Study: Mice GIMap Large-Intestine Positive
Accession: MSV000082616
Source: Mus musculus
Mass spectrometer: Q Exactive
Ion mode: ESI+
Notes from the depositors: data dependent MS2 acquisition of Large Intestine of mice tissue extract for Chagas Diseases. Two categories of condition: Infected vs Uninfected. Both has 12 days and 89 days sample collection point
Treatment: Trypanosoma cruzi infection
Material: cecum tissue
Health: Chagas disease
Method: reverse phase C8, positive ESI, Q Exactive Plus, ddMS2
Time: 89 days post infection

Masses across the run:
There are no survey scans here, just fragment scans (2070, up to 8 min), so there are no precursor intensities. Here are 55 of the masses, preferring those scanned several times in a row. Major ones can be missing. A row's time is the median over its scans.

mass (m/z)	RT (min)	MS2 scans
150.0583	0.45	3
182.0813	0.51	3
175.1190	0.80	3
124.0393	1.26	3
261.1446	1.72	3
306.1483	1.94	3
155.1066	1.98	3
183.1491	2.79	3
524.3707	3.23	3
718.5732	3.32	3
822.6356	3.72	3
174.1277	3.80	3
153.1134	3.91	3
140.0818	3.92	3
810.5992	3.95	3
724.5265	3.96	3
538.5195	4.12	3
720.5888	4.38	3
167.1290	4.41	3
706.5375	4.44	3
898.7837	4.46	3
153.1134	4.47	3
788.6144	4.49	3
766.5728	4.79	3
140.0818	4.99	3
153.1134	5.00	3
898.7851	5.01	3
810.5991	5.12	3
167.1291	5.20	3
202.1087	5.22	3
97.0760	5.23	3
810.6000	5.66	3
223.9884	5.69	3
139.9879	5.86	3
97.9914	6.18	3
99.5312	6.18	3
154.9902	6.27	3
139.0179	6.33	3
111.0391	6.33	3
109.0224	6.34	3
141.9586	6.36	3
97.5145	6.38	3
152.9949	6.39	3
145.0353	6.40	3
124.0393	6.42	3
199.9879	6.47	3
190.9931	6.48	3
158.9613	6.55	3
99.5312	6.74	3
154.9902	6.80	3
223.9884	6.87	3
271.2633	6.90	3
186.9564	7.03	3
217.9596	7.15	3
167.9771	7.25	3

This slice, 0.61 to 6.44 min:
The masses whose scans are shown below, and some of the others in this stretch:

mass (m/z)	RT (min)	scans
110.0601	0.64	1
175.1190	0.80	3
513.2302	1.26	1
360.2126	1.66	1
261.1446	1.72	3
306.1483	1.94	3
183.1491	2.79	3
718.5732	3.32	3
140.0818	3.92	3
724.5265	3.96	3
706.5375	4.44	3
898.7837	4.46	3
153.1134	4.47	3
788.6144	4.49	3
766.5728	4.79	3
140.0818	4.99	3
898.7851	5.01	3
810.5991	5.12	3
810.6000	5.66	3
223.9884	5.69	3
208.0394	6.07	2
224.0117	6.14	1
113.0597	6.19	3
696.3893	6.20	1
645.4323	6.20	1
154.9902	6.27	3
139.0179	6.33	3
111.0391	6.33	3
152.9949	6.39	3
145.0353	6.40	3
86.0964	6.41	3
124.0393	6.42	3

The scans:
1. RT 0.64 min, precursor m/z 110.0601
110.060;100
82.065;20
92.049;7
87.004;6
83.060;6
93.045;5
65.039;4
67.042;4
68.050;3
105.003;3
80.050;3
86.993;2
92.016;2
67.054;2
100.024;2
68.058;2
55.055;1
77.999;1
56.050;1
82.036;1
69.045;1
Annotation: The ion is C6H8NO+. Estimated probability 1.00.
Peak formulas, by exact mass: 110.060 = precursor; 92.049 = C6H6N+ loss of H2O; 82.065 = C5H8N+ loss of CO; 80.050 = C5H6N+ loss of CH2O; 68.050 = C4H6N+ loss of C2H2O; 67.054 = C5H7+ loss of HNCO; 65.039 = C5H5+ loss of CH3NO; 56.050 = C3H6N+ loss of C3H2O; 55.055 = C4H7+ loss of C2HNO

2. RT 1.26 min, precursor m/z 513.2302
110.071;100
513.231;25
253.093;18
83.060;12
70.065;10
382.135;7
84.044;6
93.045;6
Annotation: C21H33N6O9+; most likely C21H32N6O9 as [M+H]+. No structure assigned. Estimated probability 0.98.
Peak formulas, by exact mass: 513.231 = precursor; 382.135 = C15H20N5O7+; 253.093 = C10H13N4O4+; 110.071 = C5H8N3+; 93.045 = C5H5N2+; 84.044 = C4H6NO+; 83.060 = C4H7N2+; 70.065 = C4H8N+
Candidates for C21H32N6O9 [M+H]+, with the chance of each: CC(C)CC(NC(=O)C(CCC(=O)O)NC(=O)C(CC(=O)O)NC(=O)C(N)Cc1cnc[nH]1)C(=O)O 22%; CCC(C)C(NC(=O)C(CCC(=O)O)NC(=O)C(CC(=O)O)NC(=O)C(N)Cc1cnc[nH]1)C(=O)O (in silico) 8%; not listed 70%

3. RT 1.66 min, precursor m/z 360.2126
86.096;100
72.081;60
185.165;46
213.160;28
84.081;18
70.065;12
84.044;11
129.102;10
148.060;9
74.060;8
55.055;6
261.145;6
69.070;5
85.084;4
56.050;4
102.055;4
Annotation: C16H30N3O6+; most likely C16H29N3O6 as [M+H]+. No structure assigned. Estimated probability 0.97. Likely class: Polypeptides.
Peak formulas, by exact mass: 261.145 = C11H21N2O5+ loss of C5H9NO; 213.160 = C11H21N2O2+; 185.165 = C10H21N2O+; 148.060 = C5H10NO4+; 129.102 = C6H13N2O+; 86.096 = C5H12N+; 84.081 = C5H10N+; 84.044 = C4H6NO+; 74.060 = C3H8NO+; 72.081 = C4H10N+; 70.065 = C4H8N+; 69.070 = C5H9+; 55.055 = C4H7+
Candidates for C16H29N3O6 [M+H]+, with the chance of each: Ile-Val-Glu, CCC(C)C(N)C(=O)NC(C(=O)NC(CCC(=O)O)C(=O)O)C(C)C 48%; Leu-Val-Glu, CC(C)CC(N)C(=O)NC(C(=O)NC(CCC(=O)O)C(=O)O)C(C)C 6%; Val-Ile-Glu, CCC(C)C(NC(=O)C(N)C(C)C)C(=O)NC(CCC(=O)O)C(=O)O 4%; not listed 42%

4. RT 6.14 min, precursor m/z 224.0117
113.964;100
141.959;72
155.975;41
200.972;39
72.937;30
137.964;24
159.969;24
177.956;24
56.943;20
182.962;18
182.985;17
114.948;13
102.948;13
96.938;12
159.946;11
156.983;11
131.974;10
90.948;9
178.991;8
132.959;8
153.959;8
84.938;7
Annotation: Likely inorganic or metal-containing ion. Estimated probability 0.80.

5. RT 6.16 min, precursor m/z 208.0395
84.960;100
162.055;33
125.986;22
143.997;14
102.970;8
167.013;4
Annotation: Probably not a sample metabolite as such: calcium adduct ion, CaC7H10N3O2+. Estimated probability 0.67.

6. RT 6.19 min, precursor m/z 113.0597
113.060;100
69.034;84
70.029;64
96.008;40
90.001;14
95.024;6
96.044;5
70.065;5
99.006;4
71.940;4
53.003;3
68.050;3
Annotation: The ion is C6H9O2+.

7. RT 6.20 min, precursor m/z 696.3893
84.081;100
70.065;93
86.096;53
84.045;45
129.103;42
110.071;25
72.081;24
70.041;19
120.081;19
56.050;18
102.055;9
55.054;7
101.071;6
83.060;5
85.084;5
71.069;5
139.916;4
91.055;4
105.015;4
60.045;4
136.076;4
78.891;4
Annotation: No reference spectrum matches. Formula: undetermined. Fragments with one fitting formula: 129.103 C6H13N2O+, 120.081 C8H10N+, 110.071 C5H8N3+, 102.055 C4H8NO2+, 101.071 C4H9N2O+, 86.096 C5H12N+, 84.081 C5H10N+, 84.045 C4H6NO+, 83.060 C4H7N2+, 72.081 C4H10N+, 70.065 C4H8N+, 56.050 C3H6N+, 55.054 C4H7+. Often a marker: 120.081 (phenylalanine immonium), 110.071 (histidine immonium), 86.096 (leucine or isoleucine immonium); isomers are possible.

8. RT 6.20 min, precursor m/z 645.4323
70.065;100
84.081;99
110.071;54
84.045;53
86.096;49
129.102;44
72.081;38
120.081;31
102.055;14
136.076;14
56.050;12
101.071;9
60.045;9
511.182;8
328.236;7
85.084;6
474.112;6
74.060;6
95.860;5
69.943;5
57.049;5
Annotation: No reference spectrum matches. Formula: undetermined. Fragments with one fitting formula: 136.076 C8H10NO+, 129.102 C6H13N2O+, 120.081 C8H10N+, 110.071 C5H8N3+, 102.055 C4H8NO2+, 101.071 C4H9N2O+, 86.096 C5H12N+, 84.081 C5H10N+, 84.045 C4H6NO+, 74.060 C3H8NO+, 72.081 C4H10N+, 70.065 C4H8N+, 60.045 C2H6NO+, 56.050 C3H6N+. Often a marker: 120.081 (phenylalanine immonium), 110.071 (histidine immonium), 86.096 (leucine or isoleucine immonium); isomers are possible.

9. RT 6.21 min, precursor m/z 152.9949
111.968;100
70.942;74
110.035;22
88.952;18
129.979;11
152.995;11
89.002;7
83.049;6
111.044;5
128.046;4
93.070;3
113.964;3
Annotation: Likely inorganic or metal-containing ion. A better scan would help confirm this. Estimated probability 0.78.

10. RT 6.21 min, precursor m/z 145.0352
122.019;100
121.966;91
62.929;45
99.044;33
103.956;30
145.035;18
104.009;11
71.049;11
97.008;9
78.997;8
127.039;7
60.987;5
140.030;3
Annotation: Likely inorganic or metal-containing ion. A better scan would help confirm this. Estimated probability 0.78.

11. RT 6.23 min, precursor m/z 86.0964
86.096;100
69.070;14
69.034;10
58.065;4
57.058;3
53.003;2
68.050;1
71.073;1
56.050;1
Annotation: C5H12N+; most likely C5H11N as [M+H]+. No structure assigned. Estimated probability 0.80.
Peak formulas, by exact mass: 86.096 = precursor; 69.070 = C5H9+ loss of NH3; 58.065 = C3H8N+ loss of C2H4; 56.050 = C3H6N+ loss of C2H6

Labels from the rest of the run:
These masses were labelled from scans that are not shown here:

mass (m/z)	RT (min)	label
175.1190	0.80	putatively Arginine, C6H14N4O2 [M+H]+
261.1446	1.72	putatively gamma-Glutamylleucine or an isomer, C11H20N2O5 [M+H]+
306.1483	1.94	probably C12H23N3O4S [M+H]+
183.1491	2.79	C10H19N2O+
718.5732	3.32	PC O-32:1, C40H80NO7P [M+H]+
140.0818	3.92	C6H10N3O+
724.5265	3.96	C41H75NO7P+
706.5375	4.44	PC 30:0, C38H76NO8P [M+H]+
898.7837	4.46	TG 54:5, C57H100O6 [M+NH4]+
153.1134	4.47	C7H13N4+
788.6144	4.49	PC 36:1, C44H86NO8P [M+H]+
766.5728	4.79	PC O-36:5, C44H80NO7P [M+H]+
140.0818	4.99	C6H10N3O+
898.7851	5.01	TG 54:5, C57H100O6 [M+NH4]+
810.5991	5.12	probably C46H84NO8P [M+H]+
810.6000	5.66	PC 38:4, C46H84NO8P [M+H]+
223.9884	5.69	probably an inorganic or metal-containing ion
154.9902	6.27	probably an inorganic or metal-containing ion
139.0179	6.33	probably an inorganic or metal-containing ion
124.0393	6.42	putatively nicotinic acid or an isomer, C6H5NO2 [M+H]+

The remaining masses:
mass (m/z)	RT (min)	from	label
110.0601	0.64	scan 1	C6H8NO+
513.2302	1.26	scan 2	probably C21H32N6O9 [M+H]+
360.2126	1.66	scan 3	probably C16H29N3O6 [M+H]+
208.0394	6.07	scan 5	probably a calcium adduct ion
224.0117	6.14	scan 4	probably an inorganic or metal-containing ion
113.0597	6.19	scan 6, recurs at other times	probably C6H9O2+ (perhaps background, or a peak's tail)
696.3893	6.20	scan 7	not assigned
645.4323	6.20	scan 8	not assigned
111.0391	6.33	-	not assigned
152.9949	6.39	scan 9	probably an inorganic or metal-containing ion
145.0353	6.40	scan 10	probably an inorganic or metal-containing ion
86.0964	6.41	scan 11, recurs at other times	probably C5H11N [M+H]+ (perhaps background, or a peak's tail)